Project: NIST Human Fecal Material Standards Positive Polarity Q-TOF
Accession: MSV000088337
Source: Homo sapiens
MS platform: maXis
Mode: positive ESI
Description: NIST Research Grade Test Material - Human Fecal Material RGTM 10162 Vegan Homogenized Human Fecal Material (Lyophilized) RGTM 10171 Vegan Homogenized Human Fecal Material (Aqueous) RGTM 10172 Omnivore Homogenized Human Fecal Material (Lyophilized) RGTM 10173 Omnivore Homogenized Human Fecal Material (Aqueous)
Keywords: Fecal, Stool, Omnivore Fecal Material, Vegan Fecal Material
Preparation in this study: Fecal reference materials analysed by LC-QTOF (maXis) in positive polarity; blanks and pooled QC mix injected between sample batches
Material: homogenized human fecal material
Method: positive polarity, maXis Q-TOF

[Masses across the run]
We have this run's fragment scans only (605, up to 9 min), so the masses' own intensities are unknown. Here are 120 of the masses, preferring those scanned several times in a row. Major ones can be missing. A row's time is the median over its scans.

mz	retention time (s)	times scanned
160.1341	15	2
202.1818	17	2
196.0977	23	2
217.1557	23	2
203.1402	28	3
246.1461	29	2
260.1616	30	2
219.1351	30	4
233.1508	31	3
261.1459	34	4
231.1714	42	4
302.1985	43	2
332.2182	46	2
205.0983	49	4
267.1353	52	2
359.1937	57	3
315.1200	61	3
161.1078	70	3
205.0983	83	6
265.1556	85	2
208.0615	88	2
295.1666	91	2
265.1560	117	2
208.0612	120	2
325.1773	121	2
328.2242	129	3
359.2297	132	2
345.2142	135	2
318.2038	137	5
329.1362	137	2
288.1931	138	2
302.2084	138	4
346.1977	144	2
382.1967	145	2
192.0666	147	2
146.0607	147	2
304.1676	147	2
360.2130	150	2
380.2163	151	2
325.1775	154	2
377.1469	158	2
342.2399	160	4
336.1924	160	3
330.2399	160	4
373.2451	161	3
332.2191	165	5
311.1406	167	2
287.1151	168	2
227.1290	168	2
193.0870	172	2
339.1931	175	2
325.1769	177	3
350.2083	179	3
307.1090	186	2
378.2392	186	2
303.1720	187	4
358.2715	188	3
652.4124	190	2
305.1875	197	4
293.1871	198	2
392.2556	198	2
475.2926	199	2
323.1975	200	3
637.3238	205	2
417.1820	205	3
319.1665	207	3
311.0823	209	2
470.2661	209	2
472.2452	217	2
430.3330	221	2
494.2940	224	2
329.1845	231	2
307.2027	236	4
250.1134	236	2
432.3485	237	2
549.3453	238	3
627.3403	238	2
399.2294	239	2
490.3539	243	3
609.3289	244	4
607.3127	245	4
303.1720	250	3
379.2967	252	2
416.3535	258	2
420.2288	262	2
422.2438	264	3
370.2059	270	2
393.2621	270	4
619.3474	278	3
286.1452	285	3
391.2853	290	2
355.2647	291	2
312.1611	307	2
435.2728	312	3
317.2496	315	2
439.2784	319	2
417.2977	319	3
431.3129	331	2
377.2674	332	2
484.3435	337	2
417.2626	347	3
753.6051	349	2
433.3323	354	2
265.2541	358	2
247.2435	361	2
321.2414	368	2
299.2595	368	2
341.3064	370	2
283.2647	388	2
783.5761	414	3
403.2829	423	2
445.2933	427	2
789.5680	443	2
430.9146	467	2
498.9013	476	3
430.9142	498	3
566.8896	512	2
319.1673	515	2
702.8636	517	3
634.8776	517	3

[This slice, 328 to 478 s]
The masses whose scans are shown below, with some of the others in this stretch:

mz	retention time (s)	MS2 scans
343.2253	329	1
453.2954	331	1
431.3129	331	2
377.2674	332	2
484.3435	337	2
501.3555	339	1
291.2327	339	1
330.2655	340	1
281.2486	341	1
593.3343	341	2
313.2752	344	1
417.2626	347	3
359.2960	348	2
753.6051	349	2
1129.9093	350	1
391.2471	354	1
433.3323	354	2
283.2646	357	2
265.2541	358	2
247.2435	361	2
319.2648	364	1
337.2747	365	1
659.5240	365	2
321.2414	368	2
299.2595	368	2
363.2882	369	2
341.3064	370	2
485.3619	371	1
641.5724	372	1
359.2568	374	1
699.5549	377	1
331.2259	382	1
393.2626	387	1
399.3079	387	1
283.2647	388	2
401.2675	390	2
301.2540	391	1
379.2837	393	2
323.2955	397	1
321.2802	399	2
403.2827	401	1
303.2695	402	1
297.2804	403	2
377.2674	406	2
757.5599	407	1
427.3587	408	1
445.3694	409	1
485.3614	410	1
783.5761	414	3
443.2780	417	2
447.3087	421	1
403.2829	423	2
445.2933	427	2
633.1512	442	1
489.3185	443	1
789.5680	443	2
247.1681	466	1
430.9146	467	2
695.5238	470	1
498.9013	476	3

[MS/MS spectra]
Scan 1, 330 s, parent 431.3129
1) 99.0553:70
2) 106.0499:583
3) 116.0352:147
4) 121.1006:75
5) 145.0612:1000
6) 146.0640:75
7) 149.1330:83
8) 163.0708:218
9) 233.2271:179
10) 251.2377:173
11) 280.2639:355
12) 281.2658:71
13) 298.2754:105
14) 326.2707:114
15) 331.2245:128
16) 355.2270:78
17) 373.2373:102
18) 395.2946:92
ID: [M+H]+ of C22H42N2O6; a weak lead is N-3-hydroxy-13-methyl-hexadecanoyl glycyl-serine, CC(C)CCCCCCCCCCCC(O)CC(=O)NCC(=O)NC(CO)C(=O)O or something close to it.
Assigned peaks:
- 331.2245: C16H31N2O5+
- 326.2707: C19H36NO3+
- 298.2754: C18H36NO2+
- 280.2639: C18H34NO+
- 251.2377: C17H31O+
- 233.2271: C17H29+
- 163.0708: C5H11N2O4+
- 149.1330: C11H17+
- 145.0612: C5H9N2O3+
- 121.1006: C9H13+
- 116.0352: C4H6NO3+
- 106.0499: C3H8NO3+
- 99.0553: C4H7N2O+

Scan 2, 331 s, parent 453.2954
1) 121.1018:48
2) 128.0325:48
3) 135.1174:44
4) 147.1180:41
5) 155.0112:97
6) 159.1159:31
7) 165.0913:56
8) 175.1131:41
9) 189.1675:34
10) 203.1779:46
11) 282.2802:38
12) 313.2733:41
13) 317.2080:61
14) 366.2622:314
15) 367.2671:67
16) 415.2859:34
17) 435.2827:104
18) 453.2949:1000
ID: Appears at about the same time as scan 1, and together they fit one molecule, C22H42N2O6, as [M+H]+ there and [M+Na]+ here. [M+Na]+ of C22H42N2O6; a weak lead is N-3-hydroxy-13-methyl-hexadecanoyl glycyl-serine, CC(C)CCCCCCCCCCCC(O)CC(=O)NCC(=O)NC(CO)C(=O)O or something close to it. This ion alone may not settle the call.
Assigned peaks:
- 453.2949: C22H42N2NaO6+ precursor
- 435.2827: C22H40N2NaO5+ loss of H2O
- 313.2733: C19H37O3+
- 282.2802: C18H36NO+
- 175.1131: C12H15O+
- 165.0913: C10H13O2+
- 147.1180: C11H15+
- 135.1174: C10H15+
- 128.0325: C3H7NNaO3+
- 121.1018: C9H13+

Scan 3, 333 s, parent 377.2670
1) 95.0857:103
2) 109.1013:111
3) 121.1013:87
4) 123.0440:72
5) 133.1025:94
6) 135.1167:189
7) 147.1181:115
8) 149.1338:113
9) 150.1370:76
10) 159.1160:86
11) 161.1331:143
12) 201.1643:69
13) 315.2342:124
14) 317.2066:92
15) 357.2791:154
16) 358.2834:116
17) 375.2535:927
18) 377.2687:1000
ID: Tentative composition C21H38NaO4+. A better scan would help confirm this.

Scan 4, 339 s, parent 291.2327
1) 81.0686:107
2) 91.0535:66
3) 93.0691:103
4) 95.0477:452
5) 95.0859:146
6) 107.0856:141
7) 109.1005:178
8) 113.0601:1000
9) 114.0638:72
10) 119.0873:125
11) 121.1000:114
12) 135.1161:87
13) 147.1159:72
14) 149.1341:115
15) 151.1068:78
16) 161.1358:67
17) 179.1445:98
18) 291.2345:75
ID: Low-mass fragments fit 113.0601 C6H9O2+, 109.1005 C8H13+, 107.0856 C8H11+, 95.0859 C7H11+, 91.0535 C7H7+.

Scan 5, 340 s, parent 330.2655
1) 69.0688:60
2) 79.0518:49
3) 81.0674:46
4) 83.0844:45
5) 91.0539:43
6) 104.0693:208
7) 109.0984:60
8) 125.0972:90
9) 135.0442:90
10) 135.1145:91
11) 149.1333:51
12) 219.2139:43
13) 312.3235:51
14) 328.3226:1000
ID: Composition C18H36NO4+; not identified further. A better scan would help confirm this. Much of the strong signal is not assigned to this ion.

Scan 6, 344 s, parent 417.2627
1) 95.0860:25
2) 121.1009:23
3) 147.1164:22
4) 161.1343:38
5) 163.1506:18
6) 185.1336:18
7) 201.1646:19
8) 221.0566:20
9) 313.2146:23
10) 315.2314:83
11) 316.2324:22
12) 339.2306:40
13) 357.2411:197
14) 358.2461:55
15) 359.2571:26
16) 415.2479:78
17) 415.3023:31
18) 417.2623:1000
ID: Ion C23H38NaO5+, likely [M+Na]+ of C23H38O5; structure open. A better scan would help confirm this.
Assigned peaks:
- 417.2623: C23H38NaO5+ precursor
- 357.2411: C21H34NaO3+ loss of C2H4O2
- 313.2146: C19H30NaO2+
- 201.1646: C15H21+
- 185.1336: C14H17+
- 147.1164: C11H15+
- 121.1009: C9H13+
- 95.0860: C7H11+

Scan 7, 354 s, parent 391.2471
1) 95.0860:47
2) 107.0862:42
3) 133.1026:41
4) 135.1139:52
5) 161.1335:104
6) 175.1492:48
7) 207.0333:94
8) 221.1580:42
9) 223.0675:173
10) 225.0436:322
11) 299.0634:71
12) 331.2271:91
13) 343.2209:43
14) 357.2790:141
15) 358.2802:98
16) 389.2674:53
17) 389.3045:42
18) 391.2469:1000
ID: Ion C21H36NaO5+, likely [M+Na]+ of C21H36O5; structure open.

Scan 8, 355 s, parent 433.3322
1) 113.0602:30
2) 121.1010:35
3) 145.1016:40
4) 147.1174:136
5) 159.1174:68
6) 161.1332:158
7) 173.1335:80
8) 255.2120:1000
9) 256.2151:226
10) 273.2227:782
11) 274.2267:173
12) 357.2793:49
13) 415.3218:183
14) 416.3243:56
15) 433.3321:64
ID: [M+H]+ of C27H44O4; a weak lead is Barbourgenin, CC1C2C(CC3C4CCC5CC(O)CCC5(C)C4CCC32C)OC12CCC(CO)CO2 or something close to it.
Assigned peaks:
- 433.3321: C27H45O4+ precursor
- 415.3218: C27H43O3+ loss of H2O
- 357.2793: C24H37O2+ loss of C3H8O2
- 273.2227: C19H29O+
- 255.2120: C19H27+
- 173.1335: C13H17+
- 161.1332: C12H17+
- 159.1174: C12H15+
- 147.1174: C11H15+

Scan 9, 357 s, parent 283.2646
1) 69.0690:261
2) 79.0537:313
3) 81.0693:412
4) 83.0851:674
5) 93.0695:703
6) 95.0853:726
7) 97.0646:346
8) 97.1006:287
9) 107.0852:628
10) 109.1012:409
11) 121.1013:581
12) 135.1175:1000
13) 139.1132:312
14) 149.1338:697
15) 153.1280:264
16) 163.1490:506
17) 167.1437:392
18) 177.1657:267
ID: Ion C18H35O2+, likely [M+H]+ of C18H34O2; structure open.
Assigned peaks:
- 167.1437: C11H19O+
- 153.1280: C10H17O+
- 135.1175: C10H15+
- 121.1013: C9H13+
- 109.1012: C8H13+
- 107.0852: C8H11+
- 97.1006: C7H13+
- 97.0646: C6H9O+
- 95.0853: C7H11+
- 93.0695: C7H9+
- 83.0851: C6H11+
- 81.0693: C6H9+
- 79.0537: C6H7+
- 69.0690: C5H9+

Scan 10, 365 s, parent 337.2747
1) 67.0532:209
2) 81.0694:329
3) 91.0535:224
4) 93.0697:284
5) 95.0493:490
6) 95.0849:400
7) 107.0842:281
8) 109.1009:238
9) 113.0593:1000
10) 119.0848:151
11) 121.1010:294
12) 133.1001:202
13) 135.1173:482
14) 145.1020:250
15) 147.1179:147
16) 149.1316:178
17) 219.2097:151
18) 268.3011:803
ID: Tentative composition C21H37O3+.
Assigned peaks:
- 219.2097: C16H27+
- 147.1179: C11H15+
- 145.1020: C11H13+
- 135.1173: C10H15+
- 121.1010: C9H13+
- 119.0848: C9H11+
- 113.0593: C6H9O2+
- 109.1009: C8H13+
- 95.0849: C7H11+
- 95.0493: C6H7O+
- 93.0697: C7H9+
- 91.0535: C7H7+
- 81.0694: C6H9+

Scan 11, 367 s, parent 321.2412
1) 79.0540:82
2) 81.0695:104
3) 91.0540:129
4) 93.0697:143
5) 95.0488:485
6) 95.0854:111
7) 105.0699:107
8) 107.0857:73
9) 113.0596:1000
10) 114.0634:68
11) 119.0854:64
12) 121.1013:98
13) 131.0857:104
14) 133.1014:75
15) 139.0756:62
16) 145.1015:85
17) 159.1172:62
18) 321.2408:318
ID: Tentatively 10-Oxooctadecanoic acid, CCCCCCCCC(=O)CCCCCCCCC(=O)O (C18H34O3, [M+Na]+). Class: Fatty Acyls. This ion alone may not settle the call.
Assigned peaks:
- 321.2408: C18H34NaO3+ precursor
- 159.1172: C12H15+
- 145.1015: C11H13+
- 139.0756: C8H11O2+
- 133.1014: C10H13+
- 131.0857: C10H11+
- 121.1013: C9H13+
- 119.0854: C9H11+
- 113.0596: C6H9O2+
- 107.0857: C8H11+
- 105.0699: C8H9+
- 95.0854: C7H11+
- 95.0488: C6H7O+
- 93.0697: C7H9+
- 91.0540: C7H7+
- 81.0695: C6H9+
- 79.0540: C6H7+

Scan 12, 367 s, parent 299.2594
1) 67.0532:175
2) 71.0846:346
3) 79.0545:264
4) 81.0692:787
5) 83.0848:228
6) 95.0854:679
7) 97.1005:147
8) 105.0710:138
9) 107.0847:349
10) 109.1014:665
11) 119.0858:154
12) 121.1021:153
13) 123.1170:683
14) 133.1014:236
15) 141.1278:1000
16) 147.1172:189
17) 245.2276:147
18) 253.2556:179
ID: Appears at about the same time as scan 11, and the two masses fit one molecule, C18H34O3, as [M+Na]+ there and [M+H]+ here. Tentatively 10-Oxooctadecanoic acid, CCCCCCCCC(=O)CCCCCCCCC(=O)O (C18H34O3, [M+H]+). Class: Fatty Acyls.
Structure candidates for C18H34O3 [M+H]+, most likely first:
- 10-Oxooctadecanoic acid, CCCCCCCCC(=O)CCCCCCCCC(=O)O: 0.65
- other: 0.35
Assigned peaks:
- 245.2276: C18H29+ loss of 3 H2O
- 147.1172: C11H15+
- 141.1278: C9H17O+
- 133.1014: C10H13+
- 123.1170: C9H15+
- 121.1021: C9H13+
- 119.0858: C9H11+
- 109.1014: C8H13+
- 107.0847: C8H11+
- 105.0710: C8H9+
- 97.1005: C7H13+
- 95.0854: C7H11+
- 83.0848: C6H11+
- 81.0692: C6H9+
- 79.0545: C6H7+

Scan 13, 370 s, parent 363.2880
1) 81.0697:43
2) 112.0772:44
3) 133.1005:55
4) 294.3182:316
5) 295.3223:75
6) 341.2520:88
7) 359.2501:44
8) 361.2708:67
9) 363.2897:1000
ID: Composition C21H40NaO3+; not identified further. This ion alone may not settle the call.

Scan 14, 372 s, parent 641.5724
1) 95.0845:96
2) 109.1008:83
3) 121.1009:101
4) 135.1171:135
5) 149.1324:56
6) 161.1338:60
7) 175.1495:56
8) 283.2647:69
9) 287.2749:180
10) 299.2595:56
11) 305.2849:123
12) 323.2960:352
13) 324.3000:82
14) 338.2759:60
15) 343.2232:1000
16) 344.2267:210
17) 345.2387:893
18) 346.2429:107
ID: Low-mass fragments fit 149.1324 C11H17+, 135.1171 C10H15+, 121.1009 C9H13+, 109.1008 C8H13+.

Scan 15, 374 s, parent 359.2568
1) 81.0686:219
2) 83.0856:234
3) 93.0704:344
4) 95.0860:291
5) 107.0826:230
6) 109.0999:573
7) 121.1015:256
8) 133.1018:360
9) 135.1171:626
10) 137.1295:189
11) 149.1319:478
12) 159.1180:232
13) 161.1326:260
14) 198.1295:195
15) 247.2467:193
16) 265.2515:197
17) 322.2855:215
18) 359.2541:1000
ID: Tentative composition C21H36NaO3+.
Structure candidates for C21H36O3 [M+Na]+, most likely first:
- Pregnanetriol, CC(O)C1(O)CCC2C3CCC4CC(O)CCC4(C)C3CCC21C: 0.23
- other: 0.77
Assigned peaks:
- 359.2541: C21H36NaO3+ precursor
- 161.1326: C12H17+
- 159.1180: C12H15+
- 149.1319: C11H17+
- 135.1171: C10H15+
- 133.1018: C10H13+
- 121.1015: C9H13+
- 95.0860: C7H11+
- 93.0704: C7H9+
- 83.0856: C6H11+

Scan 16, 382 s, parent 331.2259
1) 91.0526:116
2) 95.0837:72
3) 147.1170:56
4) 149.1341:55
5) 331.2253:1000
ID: Tentative composition C19H32NaO3+.
Assigned peaks:
- 331.2253: C19H32NaO3+ precursor
- 147.1170: C11H15+

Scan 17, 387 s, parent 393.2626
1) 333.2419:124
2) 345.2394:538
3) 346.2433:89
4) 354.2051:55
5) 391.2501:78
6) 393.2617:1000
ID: Tentative composition C21H38NaO5+.
Assigned peaks:
- 393.2617: C21H38NaO5+ precursor
- 345.2394: C20H34NaO3+ loss of CH4O2

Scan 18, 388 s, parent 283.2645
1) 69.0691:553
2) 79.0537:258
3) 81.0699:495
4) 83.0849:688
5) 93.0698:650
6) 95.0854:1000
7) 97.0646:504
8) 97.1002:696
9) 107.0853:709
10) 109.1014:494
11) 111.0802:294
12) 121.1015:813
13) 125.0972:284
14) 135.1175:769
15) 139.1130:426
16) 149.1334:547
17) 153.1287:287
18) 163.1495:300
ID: Ion C18H35O2+, likely [M+H]+ of C18H34O2; structure open. Class: Fatty Acyls.
Assigned peaks:
- 149.1334: C11H17+
- 135.1175: C10H15+
- 125.0972: C8H13O+
- 121.1015: C9H13+
- 111.0802: C7H11O+
- 109.1014: C8H13+
- 107.0853: C8H11+
- 97.0646: C6H9O+
- 95.0854: C7H11+
- 93.0698: C7H9+
- 83.0849: C6H11+
- 81.0699: C6H9+
- 79.0537: C6H7+
- 69.0691: C5H9+

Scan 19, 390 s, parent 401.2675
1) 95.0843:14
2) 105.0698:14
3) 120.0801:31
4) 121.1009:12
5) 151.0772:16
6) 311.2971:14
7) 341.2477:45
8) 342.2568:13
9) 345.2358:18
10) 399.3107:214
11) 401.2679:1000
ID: Low-mass fragments fit 121.1009 C9H13+, 120.0801 C8H10N+, 105.0698 C8H9+.

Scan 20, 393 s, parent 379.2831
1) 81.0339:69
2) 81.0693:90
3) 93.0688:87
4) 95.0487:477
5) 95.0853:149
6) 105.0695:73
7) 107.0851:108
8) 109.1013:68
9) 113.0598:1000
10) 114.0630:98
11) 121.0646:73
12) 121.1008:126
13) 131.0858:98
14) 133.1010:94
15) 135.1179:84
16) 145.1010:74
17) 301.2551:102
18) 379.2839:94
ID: Ion C23H39O4+, likely [M+H]+ of C23H38O4; structure open.
Structure candidates for C23H38O4 [M+H]+, most likely first:
- Persenone A, CCCCCC=CCC=CCCCCCC=CC(=O)CC(O)COC(C)=O: 0.49
- other: 0.51
Assigned peaks:
- 379.2839: C23H39O4+ precursor
- 145.1010: C11H13+
- 135.1179: C10H15+
- 133.1010: C10H13+
- 131.0858: C10H11+
- 121.1008: C9H13+
- 121.0646: C8H9O+
- 113.0598: C6H9O2+
- 109.1013: C8H13+
- 107.0851: C8H11+
- 105.0695: C8H9+
- 95.0853: C7H11+
- 95.0487: C6H7O+
- 81.0693: C6H9+
- 81.0339: C5H5O+

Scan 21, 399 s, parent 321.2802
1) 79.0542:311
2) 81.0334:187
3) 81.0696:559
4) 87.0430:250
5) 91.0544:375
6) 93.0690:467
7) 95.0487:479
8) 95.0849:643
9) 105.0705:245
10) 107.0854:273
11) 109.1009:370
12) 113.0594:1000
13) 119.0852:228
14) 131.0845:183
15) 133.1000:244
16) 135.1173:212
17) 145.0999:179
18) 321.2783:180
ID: Ion C21H37O2+, likely [M+H]+ of C21H36O2; structure open.
Assigned peaks:
- 321.2783: C21H37O2+ precursor
- 135.1173: C10H15+
- 119.0852: C9H11+
- 113.0594: C6H9O2+
- 109.1009: C8H13+
- 107.0854: C8H11+
- 105.0705: C8H9+
- 95.0849: C7H11+
- 95.0487: C6H7O+
- 93.0690: C7H9+
- 91.0544: C7H7+
- 81.0696: C6H9+
- 81.0334: C5H5O+
- 79.0542: C6H7+

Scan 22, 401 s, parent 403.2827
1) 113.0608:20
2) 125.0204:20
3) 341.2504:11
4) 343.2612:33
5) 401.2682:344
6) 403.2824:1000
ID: Ion C23H40NaO4+, likely [M+Na]+ of C23H40O4; structure open.

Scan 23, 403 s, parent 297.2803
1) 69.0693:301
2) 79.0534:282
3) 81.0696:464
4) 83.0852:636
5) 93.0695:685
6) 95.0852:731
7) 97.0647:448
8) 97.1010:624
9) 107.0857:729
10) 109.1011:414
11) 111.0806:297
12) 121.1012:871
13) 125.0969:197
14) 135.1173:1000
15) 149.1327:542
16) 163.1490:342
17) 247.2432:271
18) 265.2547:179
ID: Ion C19H37O2+, likely [M+H]+ of C19H36O2; structure open.
Assigned peaks:
- 247.2432: C18H31+
- 163.1490: C12H19+
- 149.1327: C11H17+
- 135.1173: C10H15+
- 125.0969: C8H13O+
- 121.1012: C9H13+
- 111.0806: C7H11O+
- 109.1011: C8H13+
- 107.0857: C8H11+
- 97.1010: C7H13+
- 97.0647: C6H9O+
- 95.0852: C7H11+
- 93.0695: C7H9+
- 83.0852: C6H11+
- 81.0696: C6H9+
- 79.0534: C6H7+
- 69.0693: C5H9+

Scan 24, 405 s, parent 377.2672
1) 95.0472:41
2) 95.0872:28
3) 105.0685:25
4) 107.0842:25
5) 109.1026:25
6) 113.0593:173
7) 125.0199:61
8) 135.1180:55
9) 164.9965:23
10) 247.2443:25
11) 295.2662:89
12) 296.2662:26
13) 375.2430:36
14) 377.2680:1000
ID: Ion C21H38NaO4+, likely [M+Na]+ of C21H38O4; structure open. A better scan would help confirm this.
Structure candidates for C21H38O4 [M+Na]+, most likely first:
- Persenone B, CCCCCCCCCCCCCC=CC(=O)CC(O)COC(C)=O: 0.39
- other: 0.61
Assigned peaks:
- 377.2680: C21H38NaO4+ precursor
- 135.1180: C10H15+
- 113.0593: C6H9O2+
- 95.0472: C4H8NaO+

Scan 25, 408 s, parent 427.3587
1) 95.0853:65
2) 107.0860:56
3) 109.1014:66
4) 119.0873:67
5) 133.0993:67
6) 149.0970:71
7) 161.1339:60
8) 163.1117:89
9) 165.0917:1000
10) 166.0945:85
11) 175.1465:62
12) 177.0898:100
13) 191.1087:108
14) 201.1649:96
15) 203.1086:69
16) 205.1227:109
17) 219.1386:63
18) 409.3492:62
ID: Tentative composition C29H47O2+.
Structure candidates for C29H46O2 [M+H]+, most likely first:
- CC(C)=CCCC(C)=CCCC(C)CCCC1(C)CCc2c(C)c(O)c(C)c(C)c2O1: 0.43
- CC(C)=CCCC(C)=CCCC(C)=CCCC(C)CCc1c(C)c(O)c(C)c(C)c1O: 0.04
- other: 0.53
Assigned peaks:
- 409.3492: C29H45O+ loss of H2O
- 219.1386: C14H19O2+
- 205.1227: C13H17O2+
- 201.1649: C15H21+
- 165.0917: C10H13O2+
- 163.1117: C11H15O+
- 149.0970: C10H13O+
- 109.1014: C8H13+
- 107.0860: C8H11+
- 95.0853: C7H11+

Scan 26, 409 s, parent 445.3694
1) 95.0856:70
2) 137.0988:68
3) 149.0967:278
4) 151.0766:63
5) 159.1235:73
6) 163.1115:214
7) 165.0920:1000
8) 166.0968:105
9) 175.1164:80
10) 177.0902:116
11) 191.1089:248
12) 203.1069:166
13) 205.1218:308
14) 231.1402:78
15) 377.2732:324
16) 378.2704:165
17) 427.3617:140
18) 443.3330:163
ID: Ion C29H49O3+, likely [M+H]+ of C29H48O3; structure open. A better scan would help confirm this.
Assigned peaks:
- 205.1218: C13H17O2+
- 203.1069: C13H15O2+
- 177.0902: C11H13O2+
- 165.0920: C10H13O2+
- 163.1115: C11H15O+
- 149.0967: C10H13O+
- 95.0856: C7H11+

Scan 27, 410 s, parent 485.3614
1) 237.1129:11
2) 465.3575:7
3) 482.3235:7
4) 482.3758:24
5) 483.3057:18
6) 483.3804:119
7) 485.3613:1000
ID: Composition C29H50NaO4+; not identified further. This ion alone may not settle the call.

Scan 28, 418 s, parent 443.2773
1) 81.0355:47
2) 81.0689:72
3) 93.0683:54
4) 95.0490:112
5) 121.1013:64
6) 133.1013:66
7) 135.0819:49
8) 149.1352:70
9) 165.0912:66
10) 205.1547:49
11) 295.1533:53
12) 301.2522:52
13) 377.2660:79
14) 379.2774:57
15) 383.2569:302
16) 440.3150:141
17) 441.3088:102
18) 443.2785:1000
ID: Tentative composition C25H40NaO5+.
Assigned peaks:
- 443.2785: C25H40NaO5+ precursor
- 383.2569: C23H36NaO3+ loss of C2H4O2
- 377.2660: C21H38NaO4+ loss of C4H2O
- 165.0912: C10H13O2+
- 133.1013: C10H13+
- 121.1013: C9H13+
- 95.0490: C6H7O+

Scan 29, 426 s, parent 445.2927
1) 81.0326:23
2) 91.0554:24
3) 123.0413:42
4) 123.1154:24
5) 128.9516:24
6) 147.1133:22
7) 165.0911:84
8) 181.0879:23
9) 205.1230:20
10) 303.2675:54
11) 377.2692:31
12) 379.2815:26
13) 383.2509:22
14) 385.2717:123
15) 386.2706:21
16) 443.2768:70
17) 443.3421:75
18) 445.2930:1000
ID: Ion C25H42NaO5+, likely [M+Na]+ of C25H42O5; structure open. A better scan would help confirm this.
Assigned peaks:
- 445.2930: C25H42NaO5+ precursor
- 385.2717: C23H38NaO3+ loss of C2H4O2
- 379.2815: C21H40NaO4+ loss of C4H2O
- 377.2692: C23H37O4+ loss of C2H5NaO
- 205.1230: C13H17O2+
- 165.0911: C10H13O2+
- 123.0413: C5H8NaO2+
- 91.0554: C7H7+
- 81.0326: C5H5O+

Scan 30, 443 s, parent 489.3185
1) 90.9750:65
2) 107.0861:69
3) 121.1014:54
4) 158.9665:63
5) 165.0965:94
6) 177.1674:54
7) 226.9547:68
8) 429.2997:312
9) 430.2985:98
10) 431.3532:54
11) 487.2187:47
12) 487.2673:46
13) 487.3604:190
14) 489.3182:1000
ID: Tentative composition C27H46NaO6+. A better scan would help confirm this.

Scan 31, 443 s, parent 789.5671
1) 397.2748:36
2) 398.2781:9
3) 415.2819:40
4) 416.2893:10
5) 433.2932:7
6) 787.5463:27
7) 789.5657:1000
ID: Likely CC(CCC(=O)O)C1CCC2C3C(O)CC4CC(OC(=O)CCC(C)C5CCC6C7CCC8CC(O)CCC8(C)C7CC(O)C56C)CCC4(C)C3CCC12C or a close isomer (C48H78O7, [M+Na]+).
Structure candidates for C48H78O7 [M+Na]+, most likely first:
- CC(CCC(=O)O)C1CCC2C3C(O)CC4CC(OC(=O)CCC(C)C5CCC6C7CCC8CC(O)CCC8(C)C7CC(O)C56C)CCC4(C)C3CCC12C: 0.18
- CC(CCC(=O)OC1CCC2(C)C(CCC3C2CC(O)C2(C)C(C(C)CCC(=O)O)CCC32)C1)C1CCC2C3CCC4CC(O)CCC4(C)C3CC(O)C12C: 0.10
- CC(CCC(=O)OC1CCC2(C)C(C1)CC(O)C1C2CCC2(C)C(C(C)CCC(=O)O)CCC12)C1CCC2C3C(O)CC4CC(O)CCC4(C)C3CCC12C: 0.07
- CC(CCC(=O)OC1CC2CC(O)CCC2(C)C2CCC3(C)C(C(C)CCC(=O)O)CCC3C12)C1CCC2C3C(O)CC4CC(O)CCC4(C)C3CCC12C: 0.04
- CC(CCC(=O)OC1CCC2(C)C(CCC3C2CC(O)C2(C)C(C(C)CCC(=O)O)CCC32)C1)C1CCC2C3C(O)CC4CC(O)CCC4(C)C3CCC12C: 0.03
- other: 0.58
Assigned peaks:
- 789.5657: C48H78NaO7+ precursor
- 416.2893: C24H41NaO4+•
- 415.2819: C24H40NaO4+
- 397.2748: C26H37O3+

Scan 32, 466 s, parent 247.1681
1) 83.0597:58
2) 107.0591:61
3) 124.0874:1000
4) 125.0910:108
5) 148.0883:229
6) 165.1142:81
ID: Tentative composition C12H19N6+.
Assigned peaks:
- 165.1142: C8H13N4+ loss of C4H6N2
- 124.0874: C6H10N3+
- 83.0597: C4H7N2+

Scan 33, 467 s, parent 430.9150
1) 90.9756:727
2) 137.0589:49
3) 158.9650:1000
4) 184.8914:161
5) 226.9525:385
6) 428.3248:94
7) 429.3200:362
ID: Reads as salt cluster ion.

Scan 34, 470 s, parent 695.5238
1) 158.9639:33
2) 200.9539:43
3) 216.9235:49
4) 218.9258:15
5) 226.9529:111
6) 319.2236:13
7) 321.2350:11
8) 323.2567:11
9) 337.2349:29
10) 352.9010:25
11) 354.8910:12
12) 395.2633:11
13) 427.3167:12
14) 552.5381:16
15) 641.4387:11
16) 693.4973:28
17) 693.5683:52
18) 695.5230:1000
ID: Reads as inorganic or metal-containing ion.

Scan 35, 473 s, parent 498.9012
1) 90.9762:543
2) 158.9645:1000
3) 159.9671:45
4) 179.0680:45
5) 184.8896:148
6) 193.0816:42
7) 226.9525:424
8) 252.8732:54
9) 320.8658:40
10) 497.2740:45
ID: Reads as salt cluster ion.

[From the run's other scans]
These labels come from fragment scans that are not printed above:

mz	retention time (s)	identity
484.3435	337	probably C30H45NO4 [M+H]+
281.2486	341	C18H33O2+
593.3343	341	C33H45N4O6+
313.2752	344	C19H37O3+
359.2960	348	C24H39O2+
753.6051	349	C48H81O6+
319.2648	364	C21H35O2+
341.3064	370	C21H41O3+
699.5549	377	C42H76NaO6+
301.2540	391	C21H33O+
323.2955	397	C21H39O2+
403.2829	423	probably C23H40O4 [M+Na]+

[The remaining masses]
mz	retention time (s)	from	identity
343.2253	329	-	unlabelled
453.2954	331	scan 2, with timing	probably [M+Na]+ of the molecule that gives 431.3129 (C22H42N2O6)
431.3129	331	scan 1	tentatively N-3-hydroxy-13-methyl-hexadecanoyl glycyl-serine or an isomer, C22H42N2O6 [M+H]+
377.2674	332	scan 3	tentatively C21H38NaO4+
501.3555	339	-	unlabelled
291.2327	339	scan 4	unlabelled
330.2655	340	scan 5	probably C18H36NO4+ (the spectrum may be mixed)
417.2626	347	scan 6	probably C23H38O5 [M+Na]+
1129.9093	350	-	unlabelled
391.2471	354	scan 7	probably C21H36O5 [M+Na]+
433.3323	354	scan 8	tentatively Barbourgenin or an isomer, C27H44O4 [M+H]+
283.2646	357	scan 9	probably C18H34O2 [M+H]+
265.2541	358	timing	probably [M+H-H2O]+ of the molecule that gives 283.2646 (C18H34O2)
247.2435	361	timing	probably [M+H-2H2O]+ of the molecule that gives 283.2646 (C18H34O2)
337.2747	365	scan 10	tentatively C21H37O3+
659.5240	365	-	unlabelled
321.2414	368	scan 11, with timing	probably [M+Na]+ of the molecule that gives 299.2595 (tentatively 10-Oxooctadecanoic acid)
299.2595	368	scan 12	tentatively 10-Oxooctadecanoic acid, C18H34O3 [M+H]+
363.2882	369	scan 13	probably C21H40NaO3+
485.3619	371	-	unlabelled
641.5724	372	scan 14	unlabelled
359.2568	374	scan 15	tentatively C21H36NaO3+
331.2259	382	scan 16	tentatively C19H32NaO3+
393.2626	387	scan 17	tentatively C21H38NaO5+
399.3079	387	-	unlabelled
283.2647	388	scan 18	probably C18H34O2 [M+H]+
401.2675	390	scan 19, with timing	probably [M+Na]+ of the molecule that gives 379.2837 (C23H38O4)
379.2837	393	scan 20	probably C23H38O4 [M+H]+
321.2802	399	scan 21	probably C21H36O2 [M+H]+
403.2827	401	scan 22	probably C23H40O4 [M+Na]+
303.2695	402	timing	probably [M+H-H2O]+ of the molecule that gives 321.2802 (C21H36O2)
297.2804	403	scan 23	probably C19H36O2 [M+H]+
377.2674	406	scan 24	probably C21H38O4 [M+Na]+
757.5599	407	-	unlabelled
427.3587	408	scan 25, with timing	probably [M+H-H2O]+ of the molecule that gives 445.3694 (C29H48O3)
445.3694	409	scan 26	probably C29H48O3 [M+H]+
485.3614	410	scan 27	probably C29H50NaO4+
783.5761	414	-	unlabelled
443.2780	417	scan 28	tentatively C25H40NaO5+
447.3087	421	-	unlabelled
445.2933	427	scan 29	probably C25H42O5 [M+Na]+
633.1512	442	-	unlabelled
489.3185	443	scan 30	tentatively C27H46NaO6+
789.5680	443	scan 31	likely CC(CCC(=O)O)C1CCC2C3C(O)CC4CC(OC(=O)CCC(C)C5CCC6C7CCC8CC(O)CCC8(C)C7CC(O)C56C)CCC4(C)C3CCC12C or an isomer, C48H78O7 [M+Na]+
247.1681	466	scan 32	tentatively C12H19N6+
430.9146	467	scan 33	probably a salt cluster ion
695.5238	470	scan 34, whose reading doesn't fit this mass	unlabelled
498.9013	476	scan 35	probably a salt cluster ion

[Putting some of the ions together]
- At 331 s, 2 masses probably come from one molecule, tentatively N-3-hydroxy-13-methyl-hexadecanoyl glycyl-serine or an isomer (C22H42N2O6): 431.3129 [M+H]+ and 453.2954 [M+Na]+.
- At 357 s, 3 masses probably come from one molecule, C18H34O2: 283.2646 [M+H]+, 265.2541 [M+H-H2O]+ and 247.2435 [M+H-2H2O]+.
- At 368 s, 2 masses probably come from one molecule, tentatively 10-Oxooctadecanoic acid (C18H34O3): 299.2595 [M+H]+ and 321.2414 [M+Na]+.
- At 393 s, 2 masses probably come from one molecule, C23H38O4: 379.2837 [M+H]+ and 401.2675 [M+Na]+.
- At 399 s, 2 masses probably come from one molecule, C21H36O2: 321.2802 [M+H]+ and 303.2695 [M+H-H2O]+.
- At 409 s, 2 masses probably come from one molecule, C29H48O3: 445.3694 [M+H]+ and 427.3587 [M+H-H2O]+.